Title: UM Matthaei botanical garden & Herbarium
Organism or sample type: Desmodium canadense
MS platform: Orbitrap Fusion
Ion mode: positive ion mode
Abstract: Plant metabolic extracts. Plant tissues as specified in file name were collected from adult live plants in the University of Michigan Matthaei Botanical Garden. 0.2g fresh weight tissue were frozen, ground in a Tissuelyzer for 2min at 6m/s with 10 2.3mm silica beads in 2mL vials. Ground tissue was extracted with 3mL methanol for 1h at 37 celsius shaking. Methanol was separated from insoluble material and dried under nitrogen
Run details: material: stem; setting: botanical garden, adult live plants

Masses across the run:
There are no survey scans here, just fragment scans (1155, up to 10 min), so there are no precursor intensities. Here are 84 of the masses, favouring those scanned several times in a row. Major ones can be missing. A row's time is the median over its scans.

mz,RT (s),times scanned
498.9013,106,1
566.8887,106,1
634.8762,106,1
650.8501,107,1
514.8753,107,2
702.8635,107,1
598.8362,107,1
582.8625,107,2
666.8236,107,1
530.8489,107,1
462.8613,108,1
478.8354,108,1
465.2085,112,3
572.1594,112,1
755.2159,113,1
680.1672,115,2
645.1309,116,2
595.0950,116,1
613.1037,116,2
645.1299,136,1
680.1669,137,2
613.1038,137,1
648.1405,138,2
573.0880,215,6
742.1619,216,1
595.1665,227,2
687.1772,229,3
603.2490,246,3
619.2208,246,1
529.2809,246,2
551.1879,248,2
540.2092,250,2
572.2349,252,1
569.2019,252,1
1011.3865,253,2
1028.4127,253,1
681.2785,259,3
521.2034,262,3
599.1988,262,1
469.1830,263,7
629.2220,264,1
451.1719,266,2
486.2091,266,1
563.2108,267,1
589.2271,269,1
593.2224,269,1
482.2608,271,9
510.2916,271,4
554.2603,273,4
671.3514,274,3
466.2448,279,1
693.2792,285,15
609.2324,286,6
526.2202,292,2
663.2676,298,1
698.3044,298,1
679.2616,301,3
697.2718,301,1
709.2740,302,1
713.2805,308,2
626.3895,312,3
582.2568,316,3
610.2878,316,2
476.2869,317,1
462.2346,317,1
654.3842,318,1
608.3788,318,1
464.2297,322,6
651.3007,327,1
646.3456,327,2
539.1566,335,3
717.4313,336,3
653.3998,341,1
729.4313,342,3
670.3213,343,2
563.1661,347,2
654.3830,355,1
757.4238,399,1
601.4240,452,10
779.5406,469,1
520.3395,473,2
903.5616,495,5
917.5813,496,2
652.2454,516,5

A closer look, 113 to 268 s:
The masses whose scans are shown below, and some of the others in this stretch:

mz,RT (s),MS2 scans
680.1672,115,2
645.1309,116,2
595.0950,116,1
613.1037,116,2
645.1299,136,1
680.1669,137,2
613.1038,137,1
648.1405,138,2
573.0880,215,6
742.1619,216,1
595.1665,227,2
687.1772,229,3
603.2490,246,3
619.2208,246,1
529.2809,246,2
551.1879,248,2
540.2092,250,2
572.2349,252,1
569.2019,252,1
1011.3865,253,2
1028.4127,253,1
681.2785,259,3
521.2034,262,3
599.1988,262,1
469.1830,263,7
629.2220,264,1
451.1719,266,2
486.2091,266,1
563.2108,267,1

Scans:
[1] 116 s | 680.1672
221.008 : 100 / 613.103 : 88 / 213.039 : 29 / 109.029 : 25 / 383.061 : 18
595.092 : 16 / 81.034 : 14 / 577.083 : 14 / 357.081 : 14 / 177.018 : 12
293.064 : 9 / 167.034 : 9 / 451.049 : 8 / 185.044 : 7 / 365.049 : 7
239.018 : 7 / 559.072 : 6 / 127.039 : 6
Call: Fragments with one fitting formula: 109.029 C6H5O2+, 81.034 C5H5O+.

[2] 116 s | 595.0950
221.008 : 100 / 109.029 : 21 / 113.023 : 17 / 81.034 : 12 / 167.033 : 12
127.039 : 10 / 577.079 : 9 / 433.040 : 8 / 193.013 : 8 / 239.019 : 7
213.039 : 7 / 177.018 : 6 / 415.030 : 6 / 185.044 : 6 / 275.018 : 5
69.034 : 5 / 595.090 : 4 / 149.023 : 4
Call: Tentative formulas, best first: C25H23O17+, score 0.53. Under C25H23O17+: assigned product ions: 433.040 C19H13O12+, 415.030 C19H11O11+, 275.018 C13H7O7+, 239.019 C10H7O7+, 213.039 C9H9O6+, 193.013 C9H5O5+, 185.044 C8H9O5+, 177.018 C9H5O4+, 167.033 C8H7O4+, 149.023 C8H5O3+, 127.039 C6H7O3+, 113.023 C5H5O3+, 109.029 C6H5O2+, 81.034 C5H5O+, 69.034 C4H5O+.

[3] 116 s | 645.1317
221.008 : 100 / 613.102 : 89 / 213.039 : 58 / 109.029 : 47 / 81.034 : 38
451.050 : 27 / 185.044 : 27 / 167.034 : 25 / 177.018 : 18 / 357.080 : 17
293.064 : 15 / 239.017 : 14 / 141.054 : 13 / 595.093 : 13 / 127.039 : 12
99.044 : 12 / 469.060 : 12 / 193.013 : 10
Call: Ion C26H29O19+, likely [M+H]+ of C26H28O19; structure open. (p = 0.95). Class: Tannins.
Peaks:
81.034: C5H5O+
99.044: C5H7O2+
109.029: C6H5O2+
127.039: C6H7O3+
141.054: C7H9O3+
167.034: C8H7O4+
177.018: C9H5O4+
185.044: C8H9O5+
193.013: C9H5O5+
213.039: C9H9O6+
293.064: C14H13O7+
357.080: C15H17O10+
451.050: C19H15O13+
469.060: C19H17O14+
595.093: C25H23O17+
613.102: C25H25O18+ loss of CH4O

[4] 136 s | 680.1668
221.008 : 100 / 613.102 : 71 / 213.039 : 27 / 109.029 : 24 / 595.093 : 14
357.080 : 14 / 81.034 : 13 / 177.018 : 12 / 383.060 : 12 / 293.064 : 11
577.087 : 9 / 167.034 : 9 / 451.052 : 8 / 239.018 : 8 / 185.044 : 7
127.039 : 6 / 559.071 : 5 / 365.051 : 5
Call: Fragments with one fitting formula: 109.029 C6H5O2+, 81.034 C5H5O+.

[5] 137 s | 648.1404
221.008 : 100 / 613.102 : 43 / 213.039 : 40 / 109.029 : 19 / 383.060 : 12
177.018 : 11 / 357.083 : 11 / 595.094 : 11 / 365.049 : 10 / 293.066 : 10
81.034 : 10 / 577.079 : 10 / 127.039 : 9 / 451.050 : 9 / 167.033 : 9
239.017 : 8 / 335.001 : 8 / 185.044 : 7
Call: Tentative formulas, best first: C29H30NO14S+, score 0.19. Mass differences fit H2O + NH3 to 613.102. Fragments with one fitting formula: 109.029 C6H5O2+, 81.034 C5H5O+.

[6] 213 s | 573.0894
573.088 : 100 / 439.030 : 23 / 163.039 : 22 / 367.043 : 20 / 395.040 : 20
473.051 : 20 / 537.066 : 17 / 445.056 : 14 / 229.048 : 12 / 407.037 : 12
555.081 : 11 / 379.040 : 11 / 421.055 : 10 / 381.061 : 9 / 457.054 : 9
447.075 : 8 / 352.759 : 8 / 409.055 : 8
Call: Tentative formulas, best first: C18H27N2O15P2+, score 0.42. Mass differences fit H2O to 555.081.

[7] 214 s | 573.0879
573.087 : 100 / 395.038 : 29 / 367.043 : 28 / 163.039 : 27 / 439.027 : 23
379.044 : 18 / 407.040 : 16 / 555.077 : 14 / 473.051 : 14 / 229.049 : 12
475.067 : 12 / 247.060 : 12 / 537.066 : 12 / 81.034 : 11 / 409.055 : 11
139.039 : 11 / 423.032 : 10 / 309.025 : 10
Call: Best ion formula, uncertain: C26H21O15+. (p = 0.53).
Peaks:
81.034: C5H5O+
139.039: C7H7O3+
163.039: C9H7O3+
229.049: C13H9O4+
247.060: C13H11O5+
309.025: C13H9O9+
379.044: C20H11O8+
395.038: C20H11O9+
407.040: C21H11O9+
409.055: C21H13O9+
473.051: C25H13O10+
475.067: C25H15O10+
537.066: C26H17O13+ loss of 2 H2O
555.077: C26H19O14+ loss of H2O
573.087: C26H21O15+ precursor

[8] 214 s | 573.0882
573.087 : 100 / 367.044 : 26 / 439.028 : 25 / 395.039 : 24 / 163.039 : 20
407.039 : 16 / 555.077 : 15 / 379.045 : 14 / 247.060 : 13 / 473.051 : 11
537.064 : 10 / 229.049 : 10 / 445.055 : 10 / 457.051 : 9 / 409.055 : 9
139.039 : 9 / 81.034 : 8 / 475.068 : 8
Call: Best ion formula, uncertain: C26H21O15+. (p = 0.53).
Peaks:
81.034: C5H5O+
139.039: C7H7O3+
163.039: C9H7O3+
229.049: C13H9O4+
247.060: C13H11O5+
367.044: C19H11O8+
379.045: C20H11O8+
395.039: C20H11O9+
407.039: C21H11O9+
409.055: C21H13O9+
439.028: C21H11O11+
445.055: C24H13O9+
473.051: C25H13O10+
475.068: C25H15O10+
537.064: C26H17O13+ loss of 2 H2O
555.077: C26H19O14+ loss of H2O
573.087: C26H21O15+ precursor

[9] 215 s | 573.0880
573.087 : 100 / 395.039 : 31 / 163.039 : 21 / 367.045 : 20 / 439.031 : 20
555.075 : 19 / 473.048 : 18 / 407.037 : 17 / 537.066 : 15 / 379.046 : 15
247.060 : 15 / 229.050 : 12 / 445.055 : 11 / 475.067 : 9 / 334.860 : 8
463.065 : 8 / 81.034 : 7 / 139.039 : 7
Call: Best ion formula, uncertain: C26H21O15+. (p = 0.53).
Peaks:
81.034: C5H5O+
139.039: C7H7O3+
163.039: C9H7O3+
229.050: C13H9O4+
247.060: C13H11O5+
367.045: C19H11O8+
379.046: C20H11O8+
395.039: C20H11O9+
439.031: C21H11O11+
445.055: C24H13O9+
463.065: C24H15O10+
475.067: C25H15O10+
537.066: C26H17O13+ loss of 2 H2O
555.075: C26H19O14+ loss of H2O
573.087: C26H21O15+ precursor

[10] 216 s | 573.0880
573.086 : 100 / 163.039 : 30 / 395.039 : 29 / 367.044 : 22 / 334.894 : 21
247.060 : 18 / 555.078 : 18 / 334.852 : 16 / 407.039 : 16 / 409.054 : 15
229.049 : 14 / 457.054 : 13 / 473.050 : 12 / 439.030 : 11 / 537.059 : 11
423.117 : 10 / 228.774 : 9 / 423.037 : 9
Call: Tentative formulas, best first: C26H21O15+, score 0.89; C18H27N2O15P2+, score 0.11. Under C26H21O15+: fragments: 555.078 C26H19O14+, 473.050 C25H13O10+, 457.054 C25H13O9+, 439.030 C21H11O11+, 423.037 C21H11O10+, 409.054 C21H13O9+, 407.039 C21H11O9+, 395.039 C20H11O9+, 367.044 C19H11O8+, 247.060 C13H11O5+, 229.049 C13H9O4+, 163.039 C9H7O3+. Mass differences fit H2O to 555.078.

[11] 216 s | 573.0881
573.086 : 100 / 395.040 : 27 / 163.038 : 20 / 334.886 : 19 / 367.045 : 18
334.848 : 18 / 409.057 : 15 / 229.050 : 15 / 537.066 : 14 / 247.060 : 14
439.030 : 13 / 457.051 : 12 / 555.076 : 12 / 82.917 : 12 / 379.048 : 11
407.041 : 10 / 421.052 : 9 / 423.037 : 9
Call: Best ion formula, uncertain: C26H21O15+. (p = 0.64).
Peaks:
163.038: C9H7O3+
229.050: C13H9O4+
247.060: C13H11O5+
367.045: C19H11O8+
395.040: C20H11O9+
407.041: C21H11O9+
409.057: C21H13O9+
423.037: C21H11O10+
439.030: C21H11O11+
537.066: C26H17O13+ loss of 2 H2O
555.076: C26H19O14+ loss of H2O
573.086: C26H21O15+ precursor

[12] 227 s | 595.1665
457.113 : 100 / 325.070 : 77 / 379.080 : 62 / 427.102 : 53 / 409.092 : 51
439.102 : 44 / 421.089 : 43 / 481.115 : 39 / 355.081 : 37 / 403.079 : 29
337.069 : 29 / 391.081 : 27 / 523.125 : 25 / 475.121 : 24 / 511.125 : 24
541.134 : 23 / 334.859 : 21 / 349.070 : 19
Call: Putatively Vicenin 2 (C27H30O15, [M+H]+): O=c1cc(-c2ccc(O)cc2)oc2c(C3OC(CO)C(O)C(O)C3O)c(O)c(C3OC(CO)C(O)C(O)C3O)c(O)c12 Alternative with the same formula: 5,7-dihydroxy-3-(4-hydroxyphenyl)-6,8-bis[3,4,5-trihydroxy-6-(hydroxymethyl)oxan-2-yl]chromen-4-one (O=c1c(-c2ccc(O)cc2)coc2c(C3OC(CO)C(O)C(O)C3O)c(O)c(C3OC(CO)C(O)C(O)C3O)c(O)c12).
Peaks:
325.070: C18H13O6+
337.069: C19H13O6+
355.081: C19H15O7+
427.102: C22H19O9+
457.113: C23H21O10+
481.115: C25H21O10+
511.125: C26H23O11+
523.125: C27H23O11+
541.134: C27H25O12+ loss of 3 H2O

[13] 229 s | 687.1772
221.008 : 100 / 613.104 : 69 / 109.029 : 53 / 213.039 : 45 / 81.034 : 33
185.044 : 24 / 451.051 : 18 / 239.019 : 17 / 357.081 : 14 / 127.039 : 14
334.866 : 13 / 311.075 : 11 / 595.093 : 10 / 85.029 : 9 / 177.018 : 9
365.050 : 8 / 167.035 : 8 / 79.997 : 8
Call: Level 4: C29H34O19 | [M+H]+.
Peaks:
81.034: C5H5O+
85.029: C4H5O2+
109.029: C6H5O2+
127.039: C6H7O3+
167.035: C8H7O4+
177.018: C9H5O4+
185.044: C8H9O5+
213.039: C9H9O6+
239.019: C10H7O7+
311.075: C14H15O8+
357.081: C15H17O10+
365.050: C16H13O10+
451.051: C19H15O13+
613.104: C25H25O18+ loss of C4H10O

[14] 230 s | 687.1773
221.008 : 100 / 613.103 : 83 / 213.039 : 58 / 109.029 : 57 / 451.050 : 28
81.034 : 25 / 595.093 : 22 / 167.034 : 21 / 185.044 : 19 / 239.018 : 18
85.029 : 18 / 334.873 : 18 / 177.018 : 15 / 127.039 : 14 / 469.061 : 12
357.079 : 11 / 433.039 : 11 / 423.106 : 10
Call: Fragments with one fitting formula: 109.029 C6H5O2+, 85.029 C4H5O2+, 81.034 C5H5O+.

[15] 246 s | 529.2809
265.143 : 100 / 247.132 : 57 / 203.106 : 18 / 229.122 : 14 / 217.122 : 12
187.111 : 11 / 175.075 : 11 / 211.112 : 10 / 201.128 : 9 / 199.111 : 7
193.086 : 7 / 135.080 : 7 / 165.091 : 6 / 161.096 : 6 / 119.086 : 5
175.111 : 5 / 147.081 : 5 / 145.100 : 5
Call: Best ion formula, uncertain: C30H41O8+. (p = 0.63).
Peaks:
119.086: C9H11+
135.080: C9H11O+
145.100: C11H13+
147.081: C10H11O+
161.096: C11H13O+
165.091: C10H13O2+
175.075: C11H11O2+
175.111: C12H15O+
187.111: C13H15O+
193.086: C11H13O3+
199.111: C14H15O+
201.128: C14H17O+
203.106: C13H15O2+
211.112: C15H15O+
217.122: C14H17O2+
229.122: C15H17O2+
247.132: C15H19O3+
265.143: C15H21O4+

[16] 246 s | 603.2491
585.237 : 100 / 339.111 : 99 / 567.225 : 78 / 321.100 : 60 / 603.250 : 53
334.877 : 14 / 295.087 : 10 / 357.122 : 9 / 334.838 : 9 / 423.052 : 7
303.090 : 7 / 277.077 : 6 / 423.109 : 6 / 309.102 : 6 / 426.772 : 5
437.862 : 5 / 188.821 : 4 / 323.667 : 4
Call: Tentative formulas, best first: C29H39N4O8S+, score 0.13. Mass differences fit H2O to 585.237.

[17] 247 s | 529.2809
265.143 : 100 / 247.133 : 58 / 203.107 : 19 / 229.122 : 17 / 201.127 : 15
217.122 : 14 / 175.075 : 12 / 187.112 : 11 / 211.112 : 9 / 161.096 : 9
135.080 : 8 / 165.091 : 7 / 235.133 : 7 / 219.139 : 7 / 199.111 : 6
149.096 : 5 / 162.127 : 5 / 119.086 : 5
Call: Ion formula C30H41O8+; adduct and structure open. (p = 0.95).
Peaks:
119.086: C9H11+
135.080: C9H11O+
149.096: C10H13O+
161.096: C11H13O+
165.091: C10H13O2+
175.075: C11H11O2+
187.112: C13H15O+
199.111: C14H15O+
201.127: C14H17O+
203.107: C13H15O2+
211.112: C15H15O+
217.122: C14H17O2+
219.139: C14H19O2+
229.122: C15H17O2+
235.133: C14H19O3+
247.133: C15H19O3+
265.143: C15H21O4+

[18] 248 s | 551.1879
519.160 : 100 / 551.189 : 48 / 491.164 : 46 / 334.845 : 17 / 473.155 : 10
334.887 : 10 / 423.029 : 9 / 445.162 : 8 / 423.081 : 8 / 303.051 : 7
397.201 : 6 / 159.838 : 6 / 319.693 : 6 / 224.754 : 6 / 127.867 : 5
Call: Tentative formulas, best first: C25H31N2O12+, score 0.20.

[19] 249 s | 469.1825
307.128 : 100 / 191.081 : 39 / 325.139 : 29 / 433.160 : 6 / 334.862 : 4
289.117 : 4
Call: Best ion formula, uncertain: C21H29N2O10+. (p = 0.85).
Peaks:
191.081: C10H11N2O2+
289.117: C15H17N2O4+
307.128: C15H19N2O5+
325.139: C15H21N2O6+
433.160: C21H25N2O8+ loss of 2 H2O

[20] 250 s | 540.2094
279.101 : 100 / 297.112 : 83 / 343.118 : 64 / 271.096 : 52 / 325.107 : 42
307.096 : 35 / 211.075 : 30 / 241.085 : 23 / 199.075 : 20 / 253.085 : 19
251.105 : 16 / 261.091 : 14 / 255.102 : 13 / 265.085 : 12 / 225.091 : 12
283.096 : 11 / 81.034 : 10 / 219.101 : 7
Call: Ion C25H34NO12+, likely [M+NH4]+ of C25H30O12; structure open. (p = 0.97).
Peaks:
81.034: C5H5O+
199.075: C13H11O2+
211.075: C14H11O2+
219.101: C13H15O3+
225.091: C15H13O2+
241.085: C15H13O3+
253.085: C16H13O3+
255.102: C16H15O3+
261.091: C18H13O2+
265.085: C17H13O3+
271.096: C16H15O4+
279.101: C18H15O3+
283.096: C17H15O4+
297.112: C18H17O4+
343.118: C19H19O6+

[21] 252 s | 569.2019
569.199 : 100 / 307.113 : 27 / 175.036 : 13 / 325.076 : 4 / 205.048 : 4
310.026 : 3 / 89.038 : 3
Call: Tentative formulas, best first: C28H34NaO11+, score 0.12. Fragments with one fitting formula: 89.038 C7H5+.

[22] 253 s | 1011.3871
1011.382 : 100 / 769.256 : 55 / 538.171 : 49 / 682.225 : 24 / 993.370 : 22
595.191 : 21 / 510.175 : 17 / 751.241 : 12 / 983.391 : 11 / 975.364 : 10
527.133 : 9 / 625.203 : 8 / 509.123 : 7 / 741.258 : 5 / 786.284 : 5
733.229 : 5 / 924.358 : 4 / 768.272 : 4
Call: Mass differences fit CO to 983.391, 2 H2O to 975.364.

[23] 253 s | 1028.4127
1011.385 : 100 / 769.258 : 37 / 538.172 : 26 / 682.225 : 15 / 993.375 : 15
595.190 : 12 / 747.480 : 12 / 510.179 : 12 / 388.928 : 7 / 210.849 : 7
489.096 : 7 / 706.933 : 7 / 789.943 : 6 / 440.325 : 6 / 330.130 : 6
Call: Mass differences fit NH3 to 1011.385, H2O + NH3 to 993.375.

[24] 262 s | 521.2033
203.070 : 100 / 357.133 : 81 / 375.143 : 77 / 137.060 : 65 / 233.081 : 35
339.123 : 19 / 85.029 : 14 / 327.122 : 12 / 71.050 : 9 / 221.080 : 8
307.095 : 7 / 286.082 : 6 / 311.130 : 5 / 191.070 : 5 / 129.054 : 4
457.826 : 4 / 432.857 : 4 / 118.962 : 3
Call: Ion C26H33O11+, likely [M+H]+ of C26H32O11; structure open. (p = 0.86).
Peaks:
71.050: C4H7O+
85.029: C4H5O2+
129.054: C6H9O3+
137.060: C8H9O2+
191.070: C11H11O3+
203.070: C12H11O3+
233.081: C13H13O4+
327.122: C19H19O5+
339.123: C20H19O5+
357.133: C20H21O6+
375.143: C20H23O7+

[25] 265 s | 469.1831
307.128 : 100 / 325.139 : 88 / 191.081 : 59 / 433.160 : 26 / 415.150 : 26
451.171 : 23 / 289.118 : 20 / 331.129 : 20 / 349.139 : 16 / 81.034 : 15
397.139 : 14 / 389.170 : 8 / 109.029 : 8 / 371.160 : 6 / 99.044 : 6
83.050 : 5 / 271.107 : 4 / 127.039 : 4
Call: Best ion formula, uncertain: C21H29N2O10+. (p = 0.85).
Peaks:
81.034: C5H5O+
83.050: C5H7O+
99.044: C5H7O2+
109.029: C6H5O2+
127.039: C6H7O3+
191.081: C10H11N2O2+
271.107: C15H15N2O3+
289.118: C15H17N2O4+
307.128: C15H19N2O5+
325.139: C15H21N2O6+
331.129: C17H19N2O5+
349.139: C17H21N2O6+
371.160: C20H23N2O5+
389.170: C20H25N2O6+ loss of CH4O4
397.139: C21H21N2O6+
415.150: C21H23N2O7+ loss of 3 H2O
433.160: C21H25N2O8+ loss of 2 H2O
451.171: C21H27N2O9+ loss of H2O

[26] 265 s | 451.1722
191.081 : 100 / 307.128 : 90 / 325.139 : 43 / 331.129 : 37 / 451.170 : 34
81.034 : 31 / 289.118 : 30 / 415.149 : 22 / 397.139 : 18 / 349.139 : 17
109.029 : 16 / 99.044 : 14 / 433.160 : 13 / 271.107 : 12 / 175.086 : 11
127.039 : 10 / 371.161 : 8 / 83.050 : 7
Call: Tentative formulas, best first: C21H27N2O9+, score 0.52. The first would be C21H26N2O9 as [M+H]+. Under C21H27N2O9+: assigned product ions: 433.160 C21H25N2O8+, 415.149 C21H23N2O7+, 397.139 C21H21N2O6+, 371.161 C20H23N2O5+, 349.139 C17H21N2O6+, 331.129 C17H19N2O5+, 325.139 C15H21N2O6+, 307.128 C15H19N2O5+, 289.118 C15H17N2O4+, 271.107 C15H15N2O3+, 191.081 C10H11N2O2+, 175.086 C10H11N2O+, 127.039 C6H7O3+, 109.029 C6H5O2+, 99.044 C5H7O2+, 83.050 C5H7O+, 81.034 C5H5O+.

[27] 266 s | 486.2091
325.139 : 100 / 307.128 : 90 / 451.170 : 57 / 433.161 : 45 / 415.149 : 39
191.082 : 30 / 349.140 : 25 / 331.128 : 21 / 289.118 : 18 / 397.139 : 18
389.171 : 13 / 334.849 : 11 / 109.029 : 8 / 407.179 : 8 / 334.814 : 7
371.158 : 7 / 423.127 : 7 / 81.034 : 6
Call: Ion C21H32N3O10+, likely [M+NH4]+ of C21H28N2O10; structure open. (p = 0.71).
Peaks:
81.034: C5H5O+
109.029: C6H5O2+
191.082: C10H11N2O2+
289.118: C15H17N2O4+
307.128: C15H19N2O5+
325.139: C15H21N2O6+
349.140: C17H21N2O6+
389.171: C20H25N2O6+
397.139: C21H21N2O6+
415.149: C21H23N2O7+
433.161: C21H25N2O8+ loss of 2 H2O + NH3
451.170: C21H27N2O9+ loss of H2O + NH3

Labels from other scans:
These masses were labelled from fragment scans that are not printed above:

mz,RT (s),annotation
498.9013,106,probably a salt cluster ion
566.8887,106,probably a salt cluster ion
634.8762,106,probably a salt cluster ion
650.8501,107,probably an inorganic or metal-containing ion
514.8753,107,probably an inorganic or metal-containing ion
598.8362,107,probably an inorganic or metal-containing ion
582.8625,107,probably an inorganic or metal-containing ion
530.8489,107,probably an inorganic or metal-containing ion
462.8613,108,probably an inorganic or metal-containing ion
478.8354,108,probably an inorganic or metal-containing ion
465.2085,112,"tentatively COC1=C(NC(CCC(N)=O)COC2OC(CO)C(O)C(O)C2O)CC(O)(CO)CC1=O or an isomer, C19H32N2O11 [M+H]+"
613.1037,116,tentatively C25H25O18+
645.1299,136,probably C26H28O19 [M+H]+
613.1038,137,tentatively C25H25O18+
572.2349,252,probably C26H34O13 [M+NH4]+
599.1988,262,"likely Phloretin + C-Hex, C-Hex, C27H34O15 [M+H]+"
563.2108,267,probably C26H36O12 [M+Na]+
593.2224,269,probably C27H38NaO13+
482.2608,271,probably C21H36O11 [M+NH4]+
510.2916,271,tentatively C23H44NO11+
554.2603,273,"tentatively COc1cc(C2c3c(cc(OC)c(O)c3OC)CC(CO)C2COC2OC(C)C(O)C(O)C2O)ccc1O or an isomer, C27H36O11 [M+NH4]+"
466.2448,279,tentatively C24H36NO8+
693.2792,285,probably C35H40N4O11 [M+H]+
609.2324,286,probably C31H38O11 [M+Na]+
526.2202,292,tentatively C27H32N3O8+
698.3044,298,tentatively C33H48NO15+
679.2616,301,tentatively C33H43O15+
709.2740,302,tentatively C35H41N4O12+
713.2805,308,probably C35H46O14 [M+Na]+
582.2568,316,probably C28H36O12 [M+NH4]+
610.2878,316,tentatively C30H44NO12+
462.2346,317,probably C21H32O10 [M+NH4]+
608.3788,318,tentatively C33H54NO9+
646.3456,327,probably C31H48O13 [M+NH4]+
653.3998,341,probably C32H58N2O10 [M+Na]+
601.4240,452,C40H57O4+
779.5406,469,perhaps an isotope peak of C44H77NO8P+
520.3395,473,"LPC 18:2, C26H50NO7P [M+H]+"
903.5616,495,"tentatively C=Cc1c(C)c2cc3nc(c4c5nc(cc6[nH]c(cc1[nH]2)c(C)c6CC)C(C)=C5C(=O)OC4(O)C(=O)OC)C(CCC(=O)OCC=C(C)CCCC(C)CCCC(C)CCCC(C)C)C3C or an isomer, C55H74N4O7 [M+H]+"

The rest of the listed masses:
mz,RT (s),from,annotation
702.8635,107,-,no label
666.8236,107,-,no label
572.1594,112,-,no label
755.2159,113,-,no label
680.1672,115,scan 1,no label
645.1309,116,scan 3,probably C26H28O19 [M+H]+
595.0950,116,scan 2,no label
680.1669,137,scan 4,no label
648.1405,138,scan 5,no label
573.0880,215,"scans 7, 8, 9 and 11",tentatively C26H21O15+
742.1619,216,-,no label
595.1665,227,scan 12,"putatively Vicenin 2 or an isomer, C27H30O15 [M+H]+"
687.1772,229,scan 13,probably C29H34O19 [M+H]+
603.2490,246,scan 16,no label
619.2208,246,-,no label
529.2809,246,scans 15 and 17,tentatively C30H41O8+
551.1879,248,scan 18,no label
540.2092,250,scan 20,probably C25H30O12 [M+NH4]+
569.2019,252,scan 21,no label
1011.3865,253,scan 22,no label
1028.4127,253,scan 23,no label
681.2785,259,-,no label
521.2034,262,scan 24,probably C26H32O11 [M+H]+
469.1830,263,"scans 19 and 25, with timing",probably [M+H]+ of the molecule that gives 486.2091 (C21H28N2O10)
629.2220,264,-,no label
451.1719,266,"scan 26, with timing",probably [M+H-H2O]+ of the molecule that gives 486.2091 (C21H28N2O10)
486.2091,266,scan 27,probably C21H28N2O10 [M+NH4]+
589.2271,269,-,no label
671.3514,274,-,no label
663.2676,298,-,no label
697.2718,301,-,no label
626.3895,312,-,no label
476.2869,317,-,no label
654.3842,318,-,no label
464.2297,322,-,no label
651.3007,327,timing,probably [M+Na]+ of the molecule that gives 646.3456 (C31H48O13)
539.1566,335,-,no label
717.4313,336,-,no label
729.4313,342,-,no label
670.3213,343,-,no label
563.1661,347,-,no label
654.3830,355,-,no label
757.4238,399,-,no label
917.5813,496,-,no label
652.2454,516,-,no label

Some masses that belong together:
- At 266 s, 3 masses probably come from one molecule, C21H28N2O10: 486.2091 [M+NH4]+, 469.1830 [M+H]+ and 451.1719 [M+H-H2O]+.
- At 327 s, 2 masses probably come from one molecule, C31H48O13: 646.3456 [M+NH4]+ and 651.3007 [M+Na]+.